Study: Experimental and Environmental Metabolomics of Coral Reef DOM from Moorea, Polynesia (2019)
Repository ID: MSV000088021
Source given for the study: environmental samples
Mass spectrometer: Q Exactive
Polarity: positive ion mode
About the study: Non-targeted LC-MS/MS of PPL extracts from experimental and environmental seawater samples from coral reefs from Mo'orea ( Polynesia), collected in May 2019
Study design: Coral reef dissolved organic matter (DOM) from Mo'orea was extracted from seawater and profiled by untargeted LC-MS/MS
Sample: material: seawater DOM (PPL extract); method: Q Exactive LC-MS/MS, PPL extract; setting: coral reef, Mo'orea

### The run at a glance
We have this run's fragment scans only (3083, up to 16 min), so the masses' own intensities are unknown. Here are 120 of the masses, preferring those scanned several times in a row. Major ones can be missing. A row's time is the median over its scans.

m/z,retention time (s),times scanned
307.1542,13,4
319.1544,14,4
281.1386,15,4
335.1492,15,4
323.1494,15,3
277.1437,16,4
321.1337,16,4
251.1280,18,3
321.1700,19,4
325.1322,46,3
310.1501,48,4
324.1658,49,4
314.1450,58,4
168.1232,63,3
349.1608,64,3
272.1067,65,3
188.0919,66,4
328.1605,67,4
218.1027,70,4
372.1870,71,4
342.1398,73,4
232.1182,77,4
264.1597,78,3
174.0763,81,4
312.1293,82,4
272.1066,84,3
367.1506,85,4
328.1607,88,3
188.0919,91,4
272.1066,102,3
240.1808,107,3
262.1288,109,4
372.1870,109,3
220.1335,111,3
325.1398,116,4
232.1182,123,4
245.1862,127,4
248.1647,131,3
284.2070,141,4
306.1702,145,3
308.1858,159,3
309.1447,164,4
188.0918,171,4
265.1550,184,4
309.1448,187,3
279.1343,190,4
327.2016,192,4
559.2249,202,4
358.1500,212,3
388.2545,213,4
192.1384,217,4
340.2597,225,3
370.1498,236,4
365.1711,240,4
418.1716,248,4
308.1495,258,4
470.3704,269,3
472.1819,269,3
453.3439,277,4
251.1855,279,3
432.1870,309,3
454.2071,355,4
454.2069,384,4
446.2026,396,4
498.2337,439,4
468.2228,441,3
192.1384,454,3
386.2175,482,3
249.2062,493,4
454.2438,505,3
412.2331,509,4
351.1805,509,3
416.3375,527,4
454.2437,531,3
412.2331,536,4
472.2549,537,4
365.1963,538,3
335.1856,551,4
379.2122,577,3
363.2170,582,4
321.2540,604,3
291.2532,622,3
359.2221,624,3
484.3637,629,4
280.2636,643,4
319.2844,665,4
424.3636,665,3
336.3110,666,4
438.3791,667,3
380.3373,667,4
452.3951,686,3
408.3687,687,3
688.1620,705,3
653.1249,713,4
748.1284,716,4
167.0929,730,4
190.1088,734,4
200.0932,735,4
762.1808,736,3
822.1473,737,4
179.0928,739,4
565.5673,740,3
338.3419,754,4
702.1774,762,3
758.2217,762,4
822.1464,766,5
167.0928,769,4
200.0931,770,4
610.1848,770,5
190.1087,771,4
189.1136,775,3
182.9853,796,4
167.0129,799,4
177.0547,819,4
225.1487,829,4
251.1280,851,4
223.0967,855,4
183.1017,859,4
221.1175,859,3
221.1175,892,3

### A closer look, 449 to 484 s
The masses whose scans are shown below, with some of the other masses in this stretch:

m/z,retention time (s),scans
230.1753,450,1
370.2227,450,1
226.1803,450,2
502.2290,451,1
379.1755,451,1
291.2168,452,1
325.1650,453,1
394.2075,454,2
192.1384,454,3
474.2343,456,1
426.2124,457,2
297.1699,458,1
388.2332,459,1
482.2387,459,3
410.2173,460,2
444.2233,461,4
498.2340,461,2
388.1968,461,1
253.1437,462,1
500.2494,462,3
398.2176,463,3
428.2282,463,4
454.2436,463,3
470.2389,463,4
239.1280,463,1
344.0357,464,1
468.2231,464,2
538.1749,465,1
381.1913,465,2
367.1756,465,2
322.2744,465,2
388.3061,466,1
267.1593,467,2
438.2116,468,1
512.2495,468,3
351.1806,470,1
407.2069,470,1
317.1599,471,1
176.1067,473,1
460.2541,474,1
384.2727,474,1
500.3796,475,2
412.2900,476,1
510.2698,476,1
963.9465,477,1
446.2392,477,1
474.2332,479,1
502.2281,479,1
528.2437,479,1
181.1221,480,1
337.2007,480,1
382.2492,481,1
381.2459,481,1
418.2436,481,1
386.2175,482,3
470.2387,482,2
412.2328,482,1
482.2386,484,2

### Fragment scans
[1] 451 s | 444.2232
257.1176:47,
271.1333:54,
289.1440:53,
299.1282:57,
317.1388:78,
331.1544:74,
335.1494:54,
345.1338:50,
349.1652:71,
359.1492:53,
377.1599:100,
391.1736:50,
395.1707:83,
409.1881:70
Ion C21H34NO9+, likely [M+NH4]+ of C21H30O9; structure open. Confidence 0.93.
Peaks:
299.1282 C18H19O4+
317.1388 C18H21O5+
331.1544 C19H23O5+
335.1494 C18H23O6+
345.1338 C19H21O6+
349.1652 C19H25O6+
359.1492 C20H23O6+
377.1599 C20H25O7+
395.1707 C20H27O8+

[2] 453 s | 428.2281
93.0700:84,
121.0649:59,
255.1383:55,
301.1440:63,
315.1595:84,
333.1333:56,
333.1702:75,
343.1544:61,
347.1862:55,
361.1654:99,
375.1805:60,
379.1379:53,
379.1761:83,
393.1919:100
Ion C21H34NO8+, likely [M+NH4]+ of C21H30O8; structure open. Confidence 0.96.
Peaks:
93.0700 C7H9+
121.0649 C8H9O+
301.1440 C18H21O4+
315.1595 C19H23O4+
333.1333 C18H21O6+
333.1702 C19H25O5+
343.1544 C20H23O5+
347.1862 C20H27O5+
361.1654 C20H25O6+
375.1805 C21H27O6+ (2 H2O + NH3 lost)
379.1761 C20H27O7+
393.1919 C21H29O7+ (H2O + NH3 lost)

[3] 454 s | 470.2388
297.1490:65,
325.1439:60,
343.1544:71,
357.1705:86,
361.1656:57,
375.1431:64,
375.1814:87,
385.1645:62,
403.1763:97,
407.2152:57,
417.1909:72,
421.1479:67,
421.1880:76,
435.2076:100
The ion is C23H36NO9+. Confidence 0.99.
Peaks:
325.1439 C20H21O4+
343.1544 C20H23O5+
357.1705 C21H25O5+
361.1656 C20H25O6+
375.1814 C21H27O6+
385.1645 C22H25O6+
403.1763 C22H27O7+
417.1909 C23H29O7+ (2 H2O + NH3 lost)

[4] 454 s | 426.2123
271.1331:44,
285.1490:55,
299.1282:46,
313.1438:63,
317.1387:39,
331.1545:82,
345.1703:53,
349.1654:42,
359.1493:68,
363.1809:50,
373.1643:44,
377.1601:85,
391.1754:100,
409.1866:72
Ion C21H32NO8+, likely [M+NH4]+ of C21H28O8; structure open. Confidence 0.95.
Peaks:
285.1490 C18H21O3+
299.1282 C18H19O4+
313.1438 C19H21O4+
317.1387 C18H21O5+
331.1545 C19H23O5+
345.1703 C20H25O5+
349.1654 C19H25O6+ (C2H7NO2 lost)
359.1493 C20H23O6+
363.1809 C20H27O6+ (CH5NO2 lost)
373.1643 C21H25O6+ (2 H2O + NH3 lost)
377.1601 C20H25O7+
391.1754 C21H27O7+ (H2O + NH3 lost)
409.1866 C21H29O8+ (NH3 lost)

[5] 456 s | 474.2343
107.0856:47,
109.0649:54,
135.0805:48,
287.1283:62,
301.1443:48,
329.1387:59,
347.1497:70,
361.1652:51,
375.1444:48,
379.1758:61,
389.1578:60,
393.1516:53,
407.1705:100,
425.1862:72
Ion C22H36NO10+, likely [M+NH4]+ of C22H32O10; structure open. Confidence 0.94.
Peaks:
107.0856 C8H11+
109.0649 C7H9O+
135.0805 C9H11O+
329.1387 C19H21O5+
347.1497 C19H23O6+
361.1652 C20H25O6+
375.1444 C20H23O7+
379.1758 C20H27O7+
407.1705 C21H27O8+

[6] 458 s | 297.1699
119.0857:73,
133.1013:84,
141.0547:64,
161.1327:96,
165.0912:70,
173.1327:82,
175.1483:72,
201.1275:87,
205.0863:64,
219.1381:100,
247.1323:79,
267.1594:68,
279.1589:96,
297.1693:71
The ion is C16H25O5+. Confidence 1.00.
Peaks:
119.0857 C9H11+
133.1013 C10H13+
141.0547 C7H9O3+
161.1327 C12H17+
165.0912 C10H13O2+
173.1327 C13H17+
175.1483 C13H19+
201.1275 C14H17O+
219.1381 C14H19O2+ (C2H6O3 lost)
247.1323 C15H19O3+
267.1594 C15H23O4+ (CH2O lost)
279.1589 C16H23O4+ (H2O lost)
297.1693 C16H25O5+ (precursor)

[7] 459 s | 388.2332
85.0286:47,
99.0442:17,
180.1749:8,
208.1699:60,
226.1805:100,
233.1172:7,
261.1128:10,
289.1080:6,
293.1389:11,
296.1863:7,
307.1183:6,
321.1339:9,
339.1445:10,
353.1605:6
The ion is C19H34NO7+. Confidence 0.91.
Peaks:
85.0286 C4H5O2+
99.0442 C5H7O2+
180.1749 C12H22N+
208.1699 C13H22NO+
226.1805 C13H24NO2+
293.1389 C16H21O5+
296.1863 C16H26NO4+ (C3H8O3 lost)

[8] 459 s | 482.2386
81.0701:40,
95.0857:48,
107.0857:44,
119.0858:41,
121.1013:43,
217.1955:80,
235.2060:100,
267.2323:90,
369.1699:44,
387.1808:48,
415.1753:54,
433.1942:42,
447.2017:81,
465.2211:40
Ion C24H36NO9+, likely [M+NH4]+ of C24H32O9; structure open. Confidence 0.95.
Peaks:
81.0701 C6H9+
95.0857 C7H11+
107.0857 C8H11+
119.0858 C9H11+
121.1013 C9H13+
217.1955 C16H25+
235.2060 C16H27O+
267.2323 C17H31O2+
369.1699 C22H25O5+
387.1808 C22H27O6+
415.1753 C23H27O7+
447.2017 C24H31O8+ (H2O + NH3 lost)

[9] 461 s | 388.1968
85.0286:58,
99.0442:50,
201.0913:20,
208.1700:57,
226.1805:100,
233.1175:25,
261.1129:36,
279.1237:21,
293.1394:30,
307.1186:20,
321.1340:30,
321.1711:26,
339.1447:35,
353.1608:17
Tentative composition C18H30NO8+. Confidence 0.84.
Peaks:
85.0286 C4H5O2+
99.0442 C5H7O2+
201.0913 C13H13O2+
208.1700 C13H22NO+
226.1805 C13H24NO2+
261.1129 C15H17O4+
279.1237 C15H19O5+
293.1394 C16H21O5+
307.1186 C16H19O6+
321.1340 C17H21O6+
339.1447 C17H23O7+
353.1608 C18H25O7+ (H2O + NH3 lost)

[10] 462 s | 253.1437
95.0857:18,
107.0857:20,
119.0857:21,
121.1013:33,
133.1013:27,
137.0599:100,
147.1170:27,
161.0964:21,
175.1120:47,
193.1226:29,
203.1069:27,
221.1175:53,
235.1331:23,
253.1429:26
The ion is C14H21O4+. Confidence 1.00.
Peaks:
95.0857 C7H11+
107.0857 C8H11+
119.0857 C9H11+
121.1013 C9H13+
133.1013 C10H13+
137.0599 C8H9O2+
147.1170 C11H15+
161.0964 C11H13O+ (C3H8O3 lost)
175.1120 C12H15O+ (C2H6O3 lost)
193.1226 C12H17O2+ (C2H4O2 lost)
203.1069 C13H15O2+
221.1175 C13H17O3+ (CH4O lost)
235.1331 C14H19O3+ (H2O lost)
253.1429 C14H21O4+ (precursor)

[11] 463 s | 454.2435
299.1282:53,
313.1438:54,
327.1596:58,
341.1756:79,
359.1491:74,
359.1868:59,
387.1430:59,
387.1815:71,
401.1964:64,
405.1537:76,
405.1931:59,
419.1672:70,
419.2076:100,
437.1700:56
Ion C23H36NO8+, likely [M+NH4]+ of C23H32O8; structure open. Confidence 0.97.
Peaks:
327.1596 C20H23O4+
341.1756 C21H25O4+
359.1491 C20H23O6+
359.1868 C21H27O5+
387.1815 C22H27O6+
401.1964 C23H29O6+ (2 H2O + NH3 lost)
419.2076 C23H31O7+ (H2O + NH3 lost)

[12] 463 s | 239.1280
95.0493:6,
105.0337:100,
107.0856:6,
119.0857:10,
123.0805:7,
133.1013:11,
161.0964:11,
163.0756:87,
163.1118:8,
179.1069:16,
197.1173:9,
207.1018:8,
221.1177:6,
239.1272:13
Ion C13H19O4+, likely [M+H]+ of C13H18O4; structure open. Confidence 0.99. Class: Benzene and substituted derivatives.
Peaks:
95.0493 C6H7O+
105.0337 C7H5O+
107.0856 C8H11+
119.0857 C9H11+
123.0805 C8H11O+
133.1013 C10H13+
161.0964 C11H13O+ (C2H6O3 lost)
163.0756 C10H11O2+ (C3H8O2 lost)
163.1118 C11H15O+ (C2H4O3 lost)
179.1069 C11H15O2+ (C2H4O2 lost)
197.1173 C11H17O3+ (C2H2O lost)
207.1018 C12H15O3+ (CH4O lost)
221.1177 C13H17O3+ (H2O lost)
239.1272 C13H19O4+ (precursor)

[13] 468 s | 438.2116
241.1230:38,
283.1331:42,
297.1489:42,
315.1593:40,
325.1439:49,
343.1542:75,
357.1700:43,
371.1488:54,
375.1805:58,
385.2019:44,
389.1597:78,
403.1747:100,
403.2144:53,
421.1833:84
Ion C22H32NO8+, likely [M+NH4]+ of C22H28O8; structure open. Confidence 0.96.
Peaks:
241.1230 C16H17O2+
297.1489 C19H21O3+
315.1593 C19H23O4+
325.1439 C20H21O4+
343.1542 C20H23O5+
357.1700 C21H25O5+
371.1488 C21H23O6+
375.1805 C21H27O6+ (CH5NO2 lost)
389.1597 C21H25O7+
403.1747 C22H27O7+ (H2O + NH3 lost)

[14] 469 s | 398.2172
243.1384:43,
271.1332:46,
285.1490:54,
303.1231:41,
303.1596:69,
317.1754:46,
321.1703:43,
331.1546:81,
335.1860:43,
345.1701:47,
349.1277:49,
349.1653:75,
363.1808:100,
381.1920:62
Ion C20H32NO7+, likely [M+NH4]+ of C20H28O7; structure open. Confidence 0.98.
Peaks:
271.1332 C17H19O3+
285.1490 C18H21O3+
303.1231 C17H19O5+
303.1596 C18H23O4+
317.1754 C19H25O4+
321.1703 C18H25O5+ (C2H7NO2 lost)
331.1546 C19H23O5+
335.1860 C19H27O5+ (CH5NO2 lost)
345.1701 C20H25O5+ (2 H2O + NH3 lost)
349.1653 C19H25O6+
363.1808 C20H27O6+ (H2O + NH3 lost)
381.1920 C20H29O7+ (NH3 lost)

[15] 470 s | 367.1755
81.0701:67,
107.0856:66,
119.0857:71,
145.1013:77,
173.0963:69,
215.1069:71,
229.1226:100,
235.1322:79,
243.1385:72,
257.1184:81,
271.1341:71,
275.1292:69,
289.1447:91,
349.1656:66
Ion C19H27O7+, likely [M+H]+ of C19H26O7; structure open. Confidence 0.94.
Peaks:
81.0701 C6H9+
107.0856 C8H11+
119.0857 C9H11+
145.1013 C11H13+
173.0963 C12H13O+
215.1069 C14H15O2+
229.1226 C15H17O2+
235.1322 C14H19O3+
243.1385 C16H19O2+
257.1184 C16H17O3+
271.1341 C17H19O3+
289.1447 C17H21O4+ (C2H6O3 lost)
349.1656 C19H25O6+ (H2O lost)

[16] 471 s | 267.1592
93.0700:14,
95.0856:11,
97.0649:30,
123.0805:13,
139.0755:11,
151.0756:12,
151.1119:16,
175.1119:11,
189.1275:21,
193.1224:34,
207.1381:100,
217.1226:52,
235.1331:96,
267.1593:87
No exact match. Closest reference: Methyl jasmonate, CCC=CCC1C(=O)CCC1CC(=O)OC ([M+H]+ 225.1485), shifted by +42.0106 (+C2H2O). Ion C15H23O4+, neutral C15H22O4. The scaffold is a hypothesis.
Peaks:
93.0700 C7H9+
95.0856 C7H11+
97.0649 C6H9O+
123.0805 C8H11O+
139.0755 C8H11O2+
151.0756 C9H11O2+
151.1119 C10H15O+
175.1119 C12H15O+ (C3H8O3 lost)
189.1275 C13H17O+ (C2H6O3 lost)
193.1224 C12H17O2+ (C3H6O2 lost)
207.1381 C13H19O2+ (C2H4O2 lost)
217.1226 C14H17O2+
235.1331 C14H19O3+ (CH4O lost)
267.1593 C15H23O4+ (precursor)

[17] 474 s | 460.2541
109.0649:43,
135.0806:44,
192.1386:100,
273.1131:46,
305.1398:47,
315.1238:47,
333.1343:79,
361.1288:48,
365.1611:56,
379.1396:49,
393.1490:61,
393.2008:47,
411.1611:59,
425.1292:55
Tentative composition C22H38NO9+. Confidence 0.57.
Peaks:
109.0649 C7H9O+
135.0806 C9H11O+
192.1386 C12H18NO+

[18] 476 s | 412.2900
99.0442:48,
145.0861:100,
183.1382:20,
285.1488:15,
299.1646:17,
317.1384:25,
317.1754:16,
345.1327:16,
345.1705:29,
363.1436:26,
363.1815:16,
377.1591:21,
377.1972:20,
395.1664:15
The ion is C19H42NO8+. A better scan would help confirm this. Much of the strong signal is not assigned to this ion.

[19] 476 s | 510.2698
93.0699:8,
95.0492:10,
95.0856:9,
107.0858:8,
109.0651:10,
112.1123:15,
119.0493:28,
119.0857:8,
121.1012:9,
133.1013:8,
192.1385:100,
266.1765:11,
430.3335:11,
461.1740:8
Tentative composition C26H40NO9+. Confidence 0.56.
Peaks:
93.0699 C7H9+
95.0492 C6H7O+
95.0856 C7H11+
107.0858 C8H11+
109.0651 C7H9O+
112.1123 C7H14N+
119.0493 C8H7O+
119.0857 C9H11+
121.1012 C9H13+
133.1013 C10H13+
192.1385 C12H18NO+

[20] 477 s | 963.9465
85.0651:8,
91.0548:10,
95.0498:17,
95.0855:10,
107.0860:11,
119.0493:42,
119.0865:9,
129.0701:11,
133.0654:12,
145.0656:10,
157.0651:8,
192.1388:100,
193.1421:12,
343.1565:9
Small ions: 129.0701 C10H9+, 107.0860 C8H11+, 95.0855 C7H11+, 91.0548 C7H7+, 85.0651 C5H9O+. No confident formula. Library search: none.

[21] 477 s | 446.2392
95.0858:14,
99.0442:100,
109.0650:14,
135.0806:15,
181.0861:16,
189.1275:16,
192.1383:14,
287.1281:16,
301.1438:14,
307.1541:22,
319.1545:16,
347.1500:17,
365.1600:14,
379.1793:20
Tentative composition C21H36NO9+. Another ion of the same compound would help confirm this. Confidence 0.62.
Peaks:
95.0858 C7H11+
99.0442 C5H7O2+
109.0650 C7H9O+
135.0806 C9H11O+
181.0861 C10H13O3+
189.1275 C13H17O+
192.1383 C12H18NO+
301.1438 C18H21O4+
319.1545 C18H23O5+
347.1500 C19H23O6+
365.1600 C19H25O7+

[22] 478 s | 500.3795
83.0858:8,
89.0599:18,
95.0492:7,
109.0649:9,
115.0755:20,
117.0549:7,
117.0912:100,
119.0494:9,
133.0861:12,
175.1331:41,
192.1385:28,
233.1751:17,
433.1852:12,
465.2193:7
The ion is C24H54NO9+. Confidence 1.00. Class: Organooxygen compounds.
Peaks:
83.0858 C6H11+
89.0599 C4H9O2+
95.0492 C6H7O+
109.0649 C7H9O+
115.0755 C6H11O2+
117.0549 C5H9O3+
117.0912 C6H13O2+
119.0494 C8H7O+
133.0861 C6H13O3+
175.1331 C9H19O3+
192.1385 C12H18NO+
233.1751 C12H25O4+

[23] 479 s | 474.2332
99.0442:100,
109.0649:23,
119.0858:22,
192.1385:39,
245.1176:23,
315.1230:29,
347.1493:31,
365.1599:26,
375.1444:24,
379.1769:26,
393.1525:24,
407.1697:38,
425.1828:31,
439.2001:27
The ion is C22H36NO10+. Confidence 0.98.
Peaks:
99.0442 C5H7O2+
109.0649 C7H9O+
119.0858 C9H11+
192.1385 C12H18NO+
245.1176 C15H17O3+
347.1493 C19H23O6+
365.1599 C19H25O7+
375.1444 C20H23O7+
407.1697 C21H27O8+

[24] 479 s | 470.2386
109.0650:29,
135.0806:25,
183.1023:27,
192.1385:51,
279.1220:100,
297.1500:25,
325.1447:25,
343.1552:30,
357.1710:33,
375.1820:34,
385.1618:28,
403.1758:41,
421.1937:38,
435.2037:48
The ion is C23H36NO9+. Confidence 0.99.
Peaks:
109.0650 C7H9O+
135.0806 C9H11O+
183.1023 C10H15O3+
192.1385 C12H18NO+
325.1447 C20H21O4+
343.1552 C20H23O5+
357.1710 C21H25O5+
403.1758 C22H27O7+

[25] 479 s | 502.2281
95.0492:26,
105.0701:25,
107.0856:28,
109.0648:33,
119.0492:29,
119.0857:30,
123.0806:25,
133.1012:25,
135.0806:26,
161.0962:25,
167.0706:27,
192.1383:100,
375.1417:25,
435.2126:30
Tentative composition C23H36NO11+. A better scan would help confirm this. Confidence 0.78.
Peaks:
95.0492 C6H7O+
105.0701 C8H9+
107.0856 C8H11+
109.0648 C7H9O+
119.0492 C8H7O+
119.0857 C9H11+
123.0806 C8H11O+
133.1012 C10H13+
135.0806 C9H11O+
161.0962 C11H13O+
167.0706 C9H11O3+
192.1383 C12H18NO+

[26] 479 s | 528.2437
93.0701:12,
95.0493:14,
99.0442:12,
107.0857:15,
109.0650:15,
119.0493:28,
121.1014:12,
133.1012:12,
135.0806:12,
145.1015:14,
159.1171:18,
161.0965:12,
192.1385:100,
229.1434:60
Tentative composition C25H38NO11+. Confidence 0.71.
Peaks:
93.0701 C7H9+
95.0493 C6H7O+
99.0442 C5H7O2+
107.0857 C8H11+
109.0650 C7H9O+
119.0493 C8H7O+
121.1014 C9H13+
133.1012 C10H13+
135.0806 C9H11O+
145.1015 C11H13+
159.1171 C12H15+
161.0965 C11H13O+
192.1385 C12H18NO+
229.1434 C12H21O4+

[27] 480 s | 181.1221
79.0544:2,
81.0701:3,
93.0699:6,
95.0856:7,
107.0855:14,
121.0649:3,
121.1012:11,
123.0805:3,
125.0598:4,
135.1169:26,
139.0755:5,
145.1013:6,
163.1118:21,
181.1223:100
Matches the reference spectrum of Dihydroactinidiolide. Formula C11H16O2, ion [M+H]+, structure CC1(C)CCCC2(C)OC(=O)C=C12. Stereochemistry is not determined. Compound class: Benzofurans.
Peaks:
79.0544 C6H7+
81.0701 C6H9+
93.0699 C7H9+ (C4H8O2 lost)
95.0856 C7H11+ (C4H6O2 lost)
107.0855 C8H11+ (C3H6O2 lost)
121.0649 C8H9O+ (C3H8O lost)
121.1012 C9H13+ (C2H4O2 lost)
123.0805 C8H11O+ (C3H6O lost)
125.0598 C7H9O2+ (C4H8 lost)
135.1169 C10H15+ (CH2O2 lost)
139.0755 C8H11O2+ (C3H6 lost)
145.1013 C11H13+ (2 H2O lost)
163.1118 C11H15O+ (H2O lost)
181.1223 C11H17O2+ (precursor)

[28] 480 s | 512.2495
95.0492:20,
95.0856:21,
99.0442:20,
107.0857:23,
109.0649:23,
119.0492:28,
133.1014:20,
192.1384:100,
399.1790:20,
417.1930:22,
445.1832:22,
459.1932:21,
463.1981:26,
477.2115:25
The ion is C25H38NO10+. Confidence 0.99.
Peaks:
95.0492 C6H7O+
95.0856 C7H11+
99.0442 C5H7O2+
107.0857 C8H11+
109.0649 C7H9O+
119.0492 C8H7O+
133.1014 C10H13+
192.1384 C12H18NO+
463.1981 C24H31O9+
477.2115 C25H33O9+ (H2O + NH3 lost)

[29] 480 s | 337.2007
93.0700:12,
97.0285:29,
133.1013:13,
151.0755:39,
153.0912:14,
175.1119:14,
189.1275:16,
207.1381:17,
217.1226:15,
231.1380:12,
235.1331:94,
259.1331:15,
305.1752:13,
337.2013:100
The ion is C19H29O5+. Confidence 1.00.
Peaks:
93.0700 C7H9+
97.0285 C5H5O2+
133.1013 C10H13+
151.0755 C9H11O2+
153.0912 C9H13O2+
175.1119 C12H15O+
189.1275 C13H17O+
207.1381 C13H19O2+
217.1226 C14H17O2+
231.1380 C15H19O2+
235.1331 C14H19O3+
259.1331 C16H19O3+
305.1752 C18H25O4+ (CH4O lost)
337.2013 C19H29O5+ (precursor)

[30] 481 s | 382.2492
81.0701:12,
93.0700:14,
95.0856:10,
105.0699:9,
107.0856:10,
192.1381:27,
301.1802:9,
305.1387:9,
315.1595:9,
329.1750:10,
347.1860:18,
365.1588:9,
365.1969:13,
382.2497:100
Small ions: 107.0856 C8H11+, 105.0699 C8H9+, 95.0856 C7H11+, 93.0700 C7H9+, 81.0701 C6H9+. No confident formula. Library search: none.

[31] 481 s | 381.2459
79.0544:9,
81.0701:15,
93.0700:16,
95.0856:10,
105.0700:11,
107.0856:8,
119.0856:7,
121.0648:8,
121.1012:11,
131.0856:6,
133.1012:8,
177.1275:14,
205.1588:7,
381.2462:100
Tentative formulas, best first: C22H37O3S+, score 0.57. Under C22H37O3S+: assigned ions: 205.1588 C14H21O+, 177.1275 C12H17O+, 133.1012 C10H13+, 131.0856 C10H11+, 121.1012 C9H13+, 121.0648 C8H9O+, 119.0856 C9H11+, 107.0856 C8H11+, 105.0700 C8H9+, 95.0856 C7H11+, 93.0700 C7H9+, 81.0701 C6H9+, 79.0544 C6H7+. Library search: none.

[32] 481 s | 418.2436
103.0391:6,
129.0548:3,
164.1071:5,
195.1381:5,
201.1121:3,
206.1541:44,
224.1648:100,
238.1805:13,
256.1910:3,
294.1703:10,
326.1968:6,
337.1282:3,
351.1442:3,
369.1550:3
Tentative composition C20H36NO8+. Confidence 0.74.
Peaks:
103.0391 C4H7O3+
164.1071 C10H14NO+
195.1381 C12H19O2+
206.1541 C13H20NO+
224.1648 C13H22NO2+
238.1805 C14H24NO2+
326.1968 C17H28NO5+ (C3H8O3 lost)

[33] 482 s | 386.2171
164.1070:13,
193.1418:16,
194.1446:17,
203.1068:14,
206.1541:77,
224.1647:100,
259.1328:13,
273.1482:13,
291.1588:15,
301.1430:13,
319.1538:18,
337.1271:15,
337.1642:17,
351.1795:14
Ion C19H32NO7+, likely [M+H]+ of C19H31NO7; structure open. Confidence 0.88.
Peaks:
164.1070 C10H14NO+
203.1068 C13H15O2+
206.1541 C13H20NO+
224.1647 C13H22NO2+
259.1328 C16H19O3+
273.1482 C17H21O3+
291.1588 C17H23O4+
301.1430 C18H21O4+
319.1538 C18H23O5+
337.1642 C18H25O6+

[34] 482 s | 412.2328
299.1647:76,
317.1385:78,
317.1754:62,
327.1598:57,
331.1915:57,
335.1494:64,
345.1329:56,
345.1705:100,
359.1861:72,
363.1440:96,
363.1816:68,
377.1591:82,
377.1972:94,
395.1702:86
Ion C21H34NO7+, likely [M+NH4]+ of C21H30O7; structure open. Confidence 0.97.
Peaks:
299.1647 C19H23O3+
317.1385 C18H21O5+
317.1754 C19H25O4+
327.1598 C20H23O4+
331.1915 C20H27O4+
335.1494 C18H23O6+
345.1705 C20H25O5+
359.1861 C21H27O5+ (2 H2O + NH3 lost)
363.1816 C20H27O6+
377.1972 C21H29O6+ (H2O + NH3 lost)

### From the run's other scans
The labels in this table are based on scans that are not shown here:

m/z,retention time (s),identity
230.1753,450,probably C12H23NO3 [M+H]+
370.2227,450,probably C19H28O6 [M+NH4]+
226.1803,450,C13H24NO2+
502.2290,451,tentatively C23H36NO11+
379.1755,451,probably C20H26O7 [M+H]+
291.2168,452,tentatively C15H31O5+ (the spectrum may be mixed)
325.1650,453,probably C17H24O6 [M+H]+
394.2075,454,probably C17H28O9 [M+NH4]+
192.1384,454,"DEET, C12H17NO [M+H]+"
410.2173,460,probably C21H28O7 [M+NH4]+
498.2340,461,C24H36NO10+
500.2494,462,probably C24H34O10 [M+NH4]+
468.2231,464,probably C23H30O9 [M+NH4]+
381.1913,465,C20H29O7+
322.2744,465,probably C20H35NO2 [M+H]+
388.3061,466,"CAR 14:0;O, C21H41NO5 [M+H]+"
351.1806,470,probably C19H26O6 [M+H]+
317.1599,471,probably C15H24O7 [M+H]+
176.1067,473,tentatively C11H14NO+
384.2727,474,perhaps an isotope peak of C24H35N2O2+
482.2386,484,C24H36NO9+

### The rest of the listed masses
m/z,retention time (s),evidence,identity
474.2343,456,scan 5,probably C22H32O10 [M+NH4]+
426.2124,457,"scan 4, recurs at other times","probably C21H28O8 [M+NH4]+ (perhaps background, or a peak's tail)"
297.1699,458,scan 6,C16H25O5+
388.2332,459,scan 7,C19H34NO7+
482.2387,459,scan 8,probably C24H32O9 [M+NH4]+
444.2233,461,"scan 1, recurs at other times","probably C21H30O9 [M+NH4]+ (perhaps background, or a peak's tail)"
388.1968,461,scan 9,tentatively C18H30NO8+
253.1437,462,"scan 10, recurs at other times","C14H21O4+ (perhaps background, or a peak's tail)"
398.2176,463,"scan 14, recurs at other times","probably C20H28O7 [M+NH4]+ (perhaps background, or a peak's tail)"
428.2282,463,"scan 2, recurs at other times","probably C21H30O8 [M+NH4]+ (perhaps background, or a peak's tail)"
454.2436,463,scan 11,probably C23H32O8 [M+NH4]+
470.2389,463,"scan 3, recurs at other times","C23H36NO9+ (perhaps background, or a peak's tail)"
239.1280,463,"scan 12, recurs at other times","probably C13H18O4 [M+H]+ (perhaps background, or a peak's tail)"
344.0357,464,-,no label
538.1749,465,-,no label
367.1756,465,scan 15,probably C19H26O7 [M+H]+
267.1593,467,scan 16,probably C15H22O4 [M+H]+
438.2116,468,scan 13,probably C22H28O8 [M+NH4]+
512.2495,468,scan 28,C25H38NO10+
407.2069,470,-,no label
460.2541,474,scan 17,tentatively C22H38NO9+
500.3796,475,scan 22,C24H54NO9+
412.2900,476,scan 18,probably C19H42NO8+ (the spectrum may be mixed)
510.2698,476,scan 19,tentatively C26H40NO9+
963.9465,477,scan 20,no label
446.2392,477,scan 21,tentatively C21H36NO9+
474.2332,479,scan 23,C22H36NO10+
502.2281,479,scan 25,tentatively C23H36NO11+
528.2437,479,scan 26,tentatively C25H38NO11+
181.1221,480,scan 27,"putatively Dihydroactinidiolide, C11H16O2 [M+H]+"
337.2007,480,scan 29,C19H29O5+
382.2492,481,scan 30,no label
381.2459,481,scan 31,no label
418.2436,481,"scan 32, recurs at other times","tentatively C20H36NO8+ (perhaps background, or a peak's tail)"
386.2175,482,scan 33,probably C19H31NO7 [M+H]+
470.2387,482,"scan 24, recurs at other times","C23H36NO9+ (perhaps background, or a peak's tail)"
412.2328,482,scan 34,probably C21H30O7 [M+NH4]+